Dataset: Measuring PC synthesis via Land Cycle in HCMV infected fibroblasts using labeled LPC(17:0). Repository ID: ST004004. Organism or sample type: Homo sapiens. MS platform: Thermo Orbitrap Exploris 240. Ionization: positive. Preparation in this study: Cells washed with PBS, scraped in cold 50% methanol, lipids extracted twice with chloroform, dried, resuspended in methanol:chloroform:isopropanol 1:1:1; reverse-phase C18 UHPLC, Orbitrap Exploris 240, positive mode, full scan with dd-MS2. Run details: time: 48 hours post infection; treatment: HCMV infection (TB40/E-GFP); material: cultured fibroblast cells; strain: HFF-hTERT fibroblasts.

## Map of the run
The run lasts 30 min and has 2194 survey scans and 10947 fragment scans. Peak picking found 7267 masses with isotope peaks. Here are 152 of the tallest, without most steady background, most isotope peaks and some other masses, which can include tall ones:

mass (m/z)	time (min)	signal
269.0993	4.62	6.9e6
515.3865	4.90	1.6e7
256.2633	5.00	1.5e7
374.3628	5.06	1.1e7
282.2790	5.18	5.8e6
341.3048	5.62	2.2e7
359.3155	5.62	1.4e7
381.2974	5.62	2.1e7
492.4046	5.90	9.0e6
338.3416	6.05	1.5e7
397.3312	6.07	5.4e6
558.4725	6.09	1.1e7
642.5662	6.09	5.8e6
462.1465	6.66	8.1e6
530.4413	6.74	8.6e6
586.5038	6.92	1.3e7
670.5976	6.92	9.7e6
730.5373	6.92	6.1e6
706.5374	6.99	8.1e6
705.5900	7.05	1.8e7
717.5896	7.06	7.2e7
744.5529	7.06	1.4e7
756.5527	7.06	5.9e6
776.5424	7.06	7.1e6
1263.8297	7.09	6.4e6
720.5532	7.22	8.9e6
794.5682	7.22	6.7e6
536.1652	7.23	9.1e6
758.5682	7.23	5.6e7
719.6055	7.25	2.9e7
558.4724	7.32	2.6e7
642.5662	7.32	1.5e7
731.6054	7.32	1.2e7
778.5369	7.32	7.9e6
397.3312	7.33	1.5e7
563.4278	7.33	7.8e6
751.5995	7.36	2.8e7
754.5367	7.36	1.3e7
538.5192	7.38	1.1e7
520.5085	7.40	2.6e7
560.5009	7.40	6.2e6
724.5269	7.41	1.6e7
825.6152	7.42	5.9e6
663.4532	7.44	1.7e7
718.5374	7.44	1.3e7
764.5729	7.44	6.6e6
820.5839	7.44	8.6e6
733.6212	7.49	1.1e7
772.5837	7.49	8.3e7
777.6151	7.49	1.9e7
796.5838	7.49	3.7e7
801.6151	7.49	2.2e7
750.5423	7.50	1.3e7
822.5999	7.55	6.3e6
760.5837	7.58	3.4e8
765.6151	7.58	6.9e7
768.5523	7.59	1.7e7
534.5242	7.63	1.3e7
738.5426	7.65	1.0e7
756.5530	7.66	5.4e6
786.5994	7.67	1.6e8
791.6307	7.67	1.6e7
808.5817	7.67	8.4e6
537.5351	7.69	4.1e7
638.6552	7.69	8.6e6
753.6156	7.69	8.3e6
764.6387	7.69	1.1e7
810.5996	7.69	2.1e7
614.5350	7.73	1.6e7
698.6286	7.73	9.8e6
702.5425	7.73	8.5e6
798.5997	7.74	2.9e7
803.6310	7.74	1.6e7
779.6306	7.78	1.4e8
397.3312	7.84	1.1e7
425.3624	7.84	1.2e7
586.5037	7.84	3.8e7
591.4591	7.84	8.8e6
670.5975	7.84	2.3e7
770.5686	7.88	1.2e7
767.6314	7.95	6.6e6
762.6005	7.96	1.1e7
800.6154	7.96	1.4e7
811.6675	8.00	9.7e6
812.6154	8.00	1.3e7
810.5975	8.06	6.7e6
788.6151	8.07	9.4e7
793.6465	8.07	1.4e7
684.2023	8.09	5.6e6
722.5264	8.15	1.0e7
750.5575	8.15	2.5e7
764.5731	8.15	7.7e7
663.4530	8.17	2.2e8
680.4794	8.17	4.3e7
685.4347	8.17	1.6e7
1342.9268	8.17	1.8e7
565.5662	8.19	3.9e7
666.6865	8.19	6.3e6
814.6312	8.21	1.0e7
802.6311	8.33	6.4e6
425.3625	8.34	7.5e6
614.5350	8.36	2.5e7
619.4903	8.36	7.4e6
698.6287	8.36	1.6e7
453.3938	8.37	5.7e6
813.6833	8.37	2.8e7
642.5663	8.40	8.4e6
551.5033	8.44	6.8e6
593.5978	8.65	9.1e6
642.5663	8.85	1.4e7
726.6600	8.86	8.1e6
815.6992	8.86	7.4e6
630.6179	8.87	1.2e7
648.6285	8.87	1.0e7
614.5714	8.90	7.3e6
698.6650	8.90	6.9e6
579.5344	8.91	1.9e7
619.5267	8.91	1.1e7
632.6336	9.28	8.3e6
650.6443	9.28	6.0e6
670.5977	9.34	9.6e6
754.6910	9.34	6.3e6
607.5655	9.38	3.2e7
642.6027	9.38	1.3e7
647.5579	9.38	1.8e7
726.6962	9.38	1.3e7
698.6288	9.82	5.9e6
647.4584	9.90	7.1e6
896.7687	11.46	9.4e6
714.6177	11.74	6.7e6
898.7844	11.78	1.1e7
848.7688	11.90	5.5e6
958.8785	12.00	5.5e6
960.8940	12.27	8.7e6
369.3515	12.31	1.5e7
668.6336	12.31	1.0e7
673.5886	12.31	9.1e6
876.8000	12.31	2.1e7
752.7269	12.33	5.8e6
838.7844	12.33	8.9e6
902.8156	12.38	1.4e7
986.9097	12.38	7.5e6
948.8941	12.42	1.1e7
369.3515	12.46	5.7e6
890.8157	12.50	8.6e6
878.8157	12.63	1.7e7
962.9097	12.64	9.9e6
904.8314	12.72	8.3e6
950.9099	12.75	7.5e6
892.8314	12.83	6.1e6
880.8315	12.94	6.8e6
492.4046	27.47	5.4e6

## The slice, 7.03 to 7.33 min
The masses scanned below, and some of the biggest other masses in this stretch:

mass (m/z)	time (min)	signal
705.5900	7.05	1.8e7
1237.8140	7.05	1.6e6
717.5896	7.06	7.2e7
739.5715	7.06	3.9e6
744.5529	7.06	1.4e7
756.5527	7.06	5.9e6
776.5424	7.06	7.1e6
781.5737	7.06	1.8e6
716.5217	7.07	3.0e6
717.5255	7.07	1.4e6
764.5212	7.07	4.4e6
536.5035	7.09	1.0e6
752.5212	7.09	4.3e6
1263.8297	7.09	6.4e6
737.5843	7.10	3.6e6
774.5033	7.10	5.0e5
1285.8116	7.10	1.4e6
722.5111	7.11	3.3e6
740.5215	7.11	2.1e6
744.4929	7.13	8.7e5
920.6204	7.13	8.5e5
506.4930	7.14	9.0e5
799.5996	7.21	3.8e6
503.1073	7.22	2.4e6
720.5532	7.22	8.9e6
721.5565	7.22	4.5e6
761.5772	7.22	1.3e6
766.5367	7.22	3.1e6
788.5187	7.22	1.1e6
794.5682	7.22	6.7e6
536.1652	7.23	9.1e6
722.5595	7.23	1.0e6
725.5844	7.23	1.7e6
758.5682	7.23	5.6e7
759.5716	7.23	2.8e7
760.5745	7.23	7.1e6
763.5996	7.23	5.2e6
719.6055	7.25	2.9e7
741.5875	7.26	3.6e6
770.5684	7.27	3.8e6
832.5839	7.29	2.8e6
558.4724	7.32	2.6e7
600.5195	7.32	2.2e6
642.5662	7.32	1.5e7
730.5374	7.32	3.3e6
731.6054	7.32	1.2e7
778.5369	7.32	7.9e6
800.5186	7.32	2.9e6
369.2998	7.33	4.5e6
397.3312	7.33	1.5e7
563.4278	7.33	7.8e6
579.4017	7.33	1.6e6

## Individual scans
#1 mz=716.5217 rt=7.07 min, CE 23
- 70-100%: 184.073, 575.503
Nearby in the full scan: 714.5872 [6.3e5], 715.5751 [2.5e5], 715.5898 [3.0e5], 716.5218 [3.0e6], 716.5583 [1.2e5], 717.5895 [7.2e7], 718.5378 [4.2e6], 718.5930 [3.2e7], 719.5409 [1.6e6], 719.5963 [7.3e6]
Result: Composition C39H75NO8P+; not identified further.
Peaks:
- m/z 184.073 C5H15NO4P+
- m/z 575.503 C37H67O4+

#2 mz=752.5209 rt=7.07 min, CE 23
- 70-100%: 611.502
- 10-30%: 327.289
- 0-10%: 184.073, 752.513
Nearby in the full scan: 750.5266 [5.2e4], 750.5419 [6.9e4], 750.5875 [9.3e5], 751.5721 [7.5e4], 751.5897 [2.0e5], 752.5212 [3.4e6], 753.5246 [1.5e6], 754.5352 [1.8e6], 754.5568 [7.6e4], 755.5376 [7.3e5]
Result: Level 3: PE 37:5 | C42H74NO8P | [M+H]+.
Peaks:
- m/z 327.289 C20H39O3+
- m/z 611.502 C40H67O4+

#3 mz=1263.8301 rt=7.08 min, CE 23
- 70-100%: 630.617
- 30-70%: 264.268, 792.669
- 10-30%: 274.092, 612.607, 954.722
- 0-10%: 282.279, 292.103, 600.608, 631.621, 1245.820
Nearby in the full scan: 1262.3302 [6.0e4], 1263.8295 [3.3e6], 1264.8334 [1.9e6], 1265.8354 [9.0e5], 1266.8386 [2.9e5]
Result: Composition C65H119N2O21+; not identified further. Much of the strong signal is not assigned to this ion.

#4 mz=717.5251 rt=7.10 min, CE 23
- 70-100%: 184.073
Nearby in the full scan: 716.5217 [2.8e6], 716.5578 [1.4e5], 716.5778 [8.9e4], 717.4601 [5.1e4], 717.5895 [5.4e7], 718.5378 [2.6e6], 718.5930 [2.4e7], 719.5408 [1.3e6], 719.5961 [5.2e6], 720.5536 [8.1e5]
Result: Composition C39H75NO8P+; not identified further. What was isolated is the M+1 isotope of that ion. The spectrum may be mixed.

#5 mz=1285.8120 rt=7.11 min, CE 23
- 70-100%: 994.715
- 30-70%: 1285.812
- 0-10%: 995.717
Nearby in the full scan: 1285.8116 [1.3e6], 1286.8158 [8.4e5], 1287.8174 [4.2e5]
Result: Likely formula C65H118N2O21 ([M+Na]+, ion C65H118N2NaO21+).
Structure candidates for C65H118N2O21 [M+Na]+, most likely first:
- GM3 d18:1/24:1, CCCCCCCCC=CCCCCCCCCCCCCCC(=O)NC(COC1OC(CO)C(OC2OC(CO)C(O)C(OC3(C(=O)O)CC(O)C(NC(C)=O)C(C(O)C(O)CO)O3)C2O)C(O)C1O)C(O)C=CCCCCCCCCCCCCC, p=0.19
- CCCCCC=CC=CCCCCCCCCCCCCC(=O)NC(COC1OC(CO)C(OC2OC(CO)C(O)C(OC3(C(=O)O)CC(O)C(NC(C)=O)C(C(O)C(O)CO)O3)C2O)C(O)C1O)C(O)CCCCCCCCCCCCCCCCC, p=0.06
- CCCCCCC=CCCCCCCCCCC(=O)NC(COC1OC(CO)C(OC2OC(CO)C(O)C(OC3(C(=O)O)CC(O)C(NC(C)=O)C(C(O)C(O)CO)O3)C2O)C(O)C1O)C(O)C=CCCCCCCCCCCCCCCCCCCC, p=0.05
- other, p=0.70
Peaks:
- m/z 994.715 C54H101NNaO13+
- m/z 1285.812 precursor

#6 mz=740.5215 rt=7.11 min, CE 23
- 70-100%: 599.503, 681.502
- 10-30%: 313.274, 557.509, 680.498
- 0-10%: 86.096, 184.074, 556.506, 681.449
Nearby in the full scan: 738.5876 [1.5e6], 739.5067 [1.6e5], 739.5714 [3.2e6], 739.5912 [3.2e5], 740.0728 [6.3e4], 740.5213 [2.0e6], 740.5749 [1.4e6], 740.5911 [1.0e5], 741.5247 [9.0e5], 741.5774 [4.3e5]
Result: Composition C41H75NO8P+; not identified further.

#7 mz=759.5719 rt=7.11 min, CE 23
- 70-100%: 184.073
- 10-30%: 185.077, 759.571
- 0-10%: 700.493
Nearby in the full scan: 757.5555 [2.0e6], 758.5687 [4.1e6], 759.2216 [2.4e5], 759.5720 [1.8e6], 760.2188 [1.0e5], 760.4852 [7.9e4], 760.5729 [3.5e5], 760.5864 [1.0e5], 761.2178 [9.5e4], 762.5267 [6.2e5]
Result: A weak lead: PC 34:2, C42H80NO8P, [M+H]+. What was isolated is the M+1 isotope of that ion.

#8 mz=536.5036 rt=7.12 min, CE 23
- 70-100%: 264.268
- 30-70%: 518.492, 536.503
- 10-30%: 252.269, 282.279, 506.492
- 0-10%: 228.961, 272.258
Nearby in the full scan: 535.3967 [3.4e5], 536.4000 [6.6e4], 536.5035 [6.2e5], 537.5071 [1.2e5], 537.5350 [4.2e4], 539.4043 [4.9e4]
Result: Lipid: Cer 18:1;O2/16:1 (C34H65NO3, [M+H]+).
Peaks:
- m/z 252.269 C17H34N+
- m/z 264.268 C18H34N+
- m/z 272.258 C16H34NO2+
- m/z 282.279 C18H36NO+
- m/z 506.492 C33H64NO2+ loss of CH2O
- m/z 518.492 C34H64NO2+ loss of H2O
- m/z 536.503 precursor

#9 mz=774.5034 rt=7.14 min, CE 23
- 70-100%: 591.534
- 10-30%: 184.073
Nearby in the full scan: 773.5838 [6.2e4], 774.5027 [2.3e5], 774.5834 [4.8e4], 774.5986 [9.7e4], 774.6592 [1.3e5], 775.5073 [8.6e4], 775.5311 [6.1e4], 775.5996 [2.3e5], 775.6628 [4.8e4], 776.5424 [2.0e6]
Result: Appears at about the same time as scan 2, and together they fit one molecule, C42H74NO8P, as [M+H]+ there and [M+Na]+ here. That would make the ion C42H74NNaO8P+.
Peaks:
- m/z 591.534 C38H71O4+

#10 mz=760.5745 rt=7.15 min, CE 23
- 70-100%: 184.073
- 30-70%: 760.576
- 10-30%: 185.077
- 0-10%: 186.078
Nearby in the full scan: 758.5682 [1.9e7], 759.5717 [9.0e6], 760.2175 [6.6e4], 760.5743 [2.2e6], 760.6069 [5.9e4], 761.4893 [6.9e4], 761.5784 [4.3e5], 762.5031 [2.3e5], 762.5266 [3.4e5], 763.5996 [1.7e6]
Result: [M+H]+ of C42H80NO8P; a weak lead is PE-NMe(18:1(9Z)/18:1(11Z)), CCCCCCC=CCCCCCCCCCC(=O)OC(COC(=O)CCCCCCCC=CCCCCCCCC)COP(=O)(O)OCCNC or something close to it. What was isolated is the M+2 isotope of that ion.

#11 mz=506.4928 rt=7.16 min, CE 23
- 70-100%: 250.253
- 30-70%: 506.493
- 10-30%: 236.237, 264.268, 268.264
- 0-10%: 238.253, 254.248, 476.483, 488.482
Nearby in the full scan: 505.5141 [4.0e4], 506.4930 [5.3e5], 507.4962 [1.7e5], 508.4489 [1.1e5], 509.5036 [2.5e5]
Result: Composition C33H64NO2+; not identified further.
Peaks:
- m/z 236.237 C16H30N+
- m/z 238.253 C16H32N+
- m/z 250.253 C17H32N+
- m/z 254.248 C16H32NO+
- m/z 264.268 C18H34N+
- m/z 268.264 C17H34NO+
- m/z 476.483 C32H62NO+ loss of CH2O
- m/z 488.482 C33H62NO+ loss of H2O
- m/z 506.493 precursor

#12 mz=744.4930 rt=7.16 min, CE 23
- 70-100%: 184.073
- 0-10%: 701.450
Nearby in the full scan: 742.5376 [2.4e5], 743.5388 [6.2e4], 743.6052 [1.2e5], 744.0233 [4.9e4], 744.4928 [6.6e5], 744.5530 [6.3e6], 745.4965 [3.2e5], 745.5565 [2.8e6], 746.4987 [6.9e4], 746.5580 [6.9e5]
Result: Tentative composition C41H72NNaO7P+. The spectrum may be mixed.
Peaks:
- m/z 701.450 C39H67NaO7P+ loss of C2H5N

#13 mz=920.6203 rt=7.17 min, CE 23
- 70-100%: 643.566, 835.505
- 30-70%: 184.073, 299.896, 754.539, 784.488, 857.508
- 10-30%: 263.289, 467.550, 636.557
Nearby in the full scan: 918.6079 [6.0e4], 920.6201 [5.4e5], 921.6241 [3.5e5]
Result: Precursor ion composition C48H91NO13P+; no structure assigned.
Peaks:
- m/z 184.073 C5H15NO4P+
- m/z 636.557 C39H74NO5+
- m/z 643.566 C42H75O4+
- m/z 754.539 C42H77NO8P+

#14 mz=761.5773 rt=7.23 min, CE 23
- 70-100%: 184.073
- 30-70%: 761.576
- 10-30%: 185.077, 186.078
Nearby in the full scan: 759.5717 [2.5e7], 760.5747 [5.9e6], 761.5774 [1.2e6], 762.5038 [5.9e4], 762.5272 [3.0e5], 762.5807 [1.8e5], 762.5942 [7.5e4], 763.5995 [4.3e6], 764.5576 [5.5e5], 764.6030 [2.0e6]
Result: Tentative composition C41H82N2O8P+. This ion alone may not settle the call.
Peaks:
- m/z 184.073 C5H15NO4P+
- m/z 761.576 precursor

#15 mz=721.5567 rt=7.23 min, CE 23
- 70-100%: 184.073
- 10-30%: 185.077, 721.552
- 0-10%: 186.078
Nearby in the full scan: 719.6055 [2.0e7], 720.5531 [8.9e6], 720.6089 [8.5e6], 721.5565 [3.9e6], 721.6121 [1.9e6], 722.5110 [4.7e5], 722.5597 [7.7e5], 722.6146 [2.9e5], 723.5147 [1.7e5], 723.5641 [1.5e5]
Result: Lipid PC 31:0 (C39H78NO8P, [M+H]+); chains and positions are not fixed. What was isolated is the M+1 isotope of that ion.

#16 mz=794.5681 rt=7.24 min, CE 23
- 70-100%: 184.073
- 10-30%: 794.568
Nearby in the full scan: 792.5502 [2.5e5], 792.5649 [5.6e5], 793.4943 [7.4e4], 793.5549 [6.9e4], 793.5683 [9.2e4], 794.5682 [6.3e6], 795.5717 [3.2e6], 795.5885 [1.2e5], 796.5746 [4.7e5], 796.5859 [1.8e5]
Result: Likely formula C45H80NO8P ([M+H]+, ion C45H81NO8P+). This scan alone may not settle the call.
Peaks:
- m/z 184.073 C5H15NO4P+
- m/z 794.568 precursor

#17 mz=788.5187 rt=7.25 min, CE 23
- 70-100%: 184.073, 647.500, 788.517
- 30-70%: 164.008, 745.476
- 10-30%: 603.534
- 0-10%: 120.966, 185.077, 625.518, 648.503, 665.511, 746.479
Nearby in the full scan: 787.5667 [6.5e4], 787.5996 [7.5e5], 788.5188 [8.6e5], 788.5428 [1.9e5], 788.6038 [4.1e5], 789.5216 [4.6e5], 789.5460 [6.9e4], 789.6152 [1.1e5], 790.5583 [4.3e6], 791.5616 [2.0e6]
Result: Tentative composition C43H76NNaO8P+.
Peaks:
- m/z 164.008 C2H8NNaO4P+
- m/z 647.500 C41H68NaO4+
- m/z 745.476 C41H71NaO8P+ loss of C2H5N
- m/z 788.517 precursor

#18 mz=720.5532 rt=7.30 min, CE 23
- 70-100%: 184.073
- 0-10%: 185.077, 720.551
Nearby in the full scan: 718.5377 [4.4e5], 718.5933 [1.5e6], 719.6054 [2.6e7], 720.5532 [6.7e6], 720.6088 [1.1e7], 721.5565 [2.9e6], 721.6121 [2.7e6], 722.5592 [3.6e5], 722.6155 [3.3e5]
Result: Lipid PC 31:0 (C39H78NO8P, [M+H]+); chains and positions are not fixed.
Peaks:
- m/z 184.073 C5H15NO4P+
- m/z 720.551 precursor

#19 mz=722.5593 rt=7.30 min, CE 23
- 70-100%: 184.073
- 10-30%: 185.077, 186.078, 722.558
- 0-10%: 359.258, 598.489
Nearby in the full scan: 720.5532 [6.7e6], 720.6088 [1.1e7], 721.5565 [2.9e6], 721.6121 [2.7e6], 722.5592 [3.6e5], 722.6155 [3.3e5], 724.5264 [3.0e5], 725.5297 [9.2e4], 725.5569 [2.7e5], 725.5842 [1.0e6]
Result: Likely the lipid PC 31:0 (C39H78NO8P, [M+H]+). What was isolated is the M+2 isotope of that ion.

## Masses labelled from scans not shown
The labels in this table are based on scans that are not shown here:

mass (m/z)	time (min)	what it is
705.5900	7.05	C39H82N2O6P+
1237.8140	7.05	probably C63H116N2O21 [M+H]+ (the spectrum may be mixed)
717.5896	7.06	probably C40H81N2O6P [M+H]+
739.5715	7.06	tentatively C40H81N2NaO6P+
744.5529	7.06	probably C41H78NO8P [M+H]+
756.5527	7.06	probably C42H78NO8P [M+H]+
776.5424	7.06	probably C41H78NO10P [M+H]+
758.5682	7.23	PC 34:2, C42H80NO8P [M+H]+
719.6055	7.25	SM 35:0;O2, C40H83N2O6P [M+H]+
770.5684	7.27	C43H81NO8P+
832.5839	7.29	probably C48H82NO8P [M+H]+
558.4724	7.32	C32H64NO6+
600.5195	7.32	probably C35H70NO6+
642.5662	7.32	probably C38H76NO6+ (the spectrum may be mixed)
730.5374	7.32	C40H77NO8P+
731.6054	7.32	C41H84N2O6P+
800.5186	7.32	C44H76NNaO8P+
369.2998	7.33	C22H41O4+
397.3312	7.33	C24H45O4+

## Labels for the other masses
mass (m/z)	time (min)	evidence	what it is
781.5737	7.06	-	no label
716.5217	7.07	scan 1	C39H75NO8P+
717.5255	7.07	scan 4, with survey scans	probably an isotope peak of 716.5217
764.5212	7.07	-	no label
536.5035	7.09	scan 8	Cer 18:1;O2/16:1, C34H65NO3 [M+H]+
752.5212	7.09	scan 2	PE 37:5, C42H74NO8P [M+H]+
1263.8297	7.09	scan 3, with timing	probably [M+H]+ of the molecule that gives 1285.8116 (C65H118N2O21)
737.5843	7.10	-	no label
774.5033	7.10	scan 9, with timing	probably [M+Na]+ of the molecule that gives 752.5212 (PE 37:5)
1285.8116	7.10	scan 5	probably C65H118N2O21 [M+Na]+
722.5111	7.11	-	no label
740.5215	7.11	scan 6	probably C41H75NO8P+
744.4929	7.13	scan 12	tentatively C41H72NNaO7P+ (the spectrum may be mixed)
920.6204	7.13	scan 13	C48H91NO13P+
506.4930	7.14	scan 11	C33H64NO2+
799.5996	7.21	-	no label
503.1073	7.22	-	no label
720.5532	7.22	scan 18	PC 31:0, C39H78NO8P [M+H]+
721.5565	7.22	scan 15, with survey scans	probably an isotope peak of 720.5532
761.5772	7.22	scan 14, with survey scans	probably an isotope peak of 758.5682, and not the ion that its scan alone suggests
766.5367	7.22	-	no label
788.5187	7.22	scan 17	tentatively C43H76NNaO8P+
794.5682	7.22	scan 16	probably C45H80NO8P [M+H]+
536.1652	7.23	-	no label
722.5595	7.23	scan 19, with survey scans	probably an isotope peak of 720.5532
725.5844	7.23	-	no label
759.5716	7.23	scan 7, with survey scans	probably an isotope peak of 758.5682
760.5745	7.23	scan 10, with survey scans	probably an isotope peak of 758.5682
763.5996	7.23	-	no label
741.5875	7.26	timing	probably [M+Na]+ of the molecule that gives 719.6055 (SM 35:0;O2)
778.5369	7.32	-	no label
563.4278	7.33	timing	probably [M+Na]+ of the molecule that gives 558.4724 (C32H60O6)
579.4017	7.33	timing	probably [M+K]+ of the molecule that gives 558.4724 (C32H60O6)

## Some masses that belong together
- At 7.09 min, 2 masses probably come from one molecule, PE 37:5 (C42H74NO8P): 752.5212 [M+H]+ and 774.5033 [M+Na]+.
- At 7.10 min, 2 masses probably come from one molecule, C65H118N2O21: 1285.8116 [M+Na]+ and 1263.8297 [M+H]+.
- At 7.25 min, 2 masses probably come from one molecule, SM 35:0;O2 (C40H83N2O6P): 719.6055 [M+H]+ and 741.5875 [M+Na]+.
- At 7.32 min, 3 masses probably come from one molecule, C32H60O6: 558.4724 [M+NH4]+, 563.4278 [M+Na]+ and 579.4017 [M+K]+.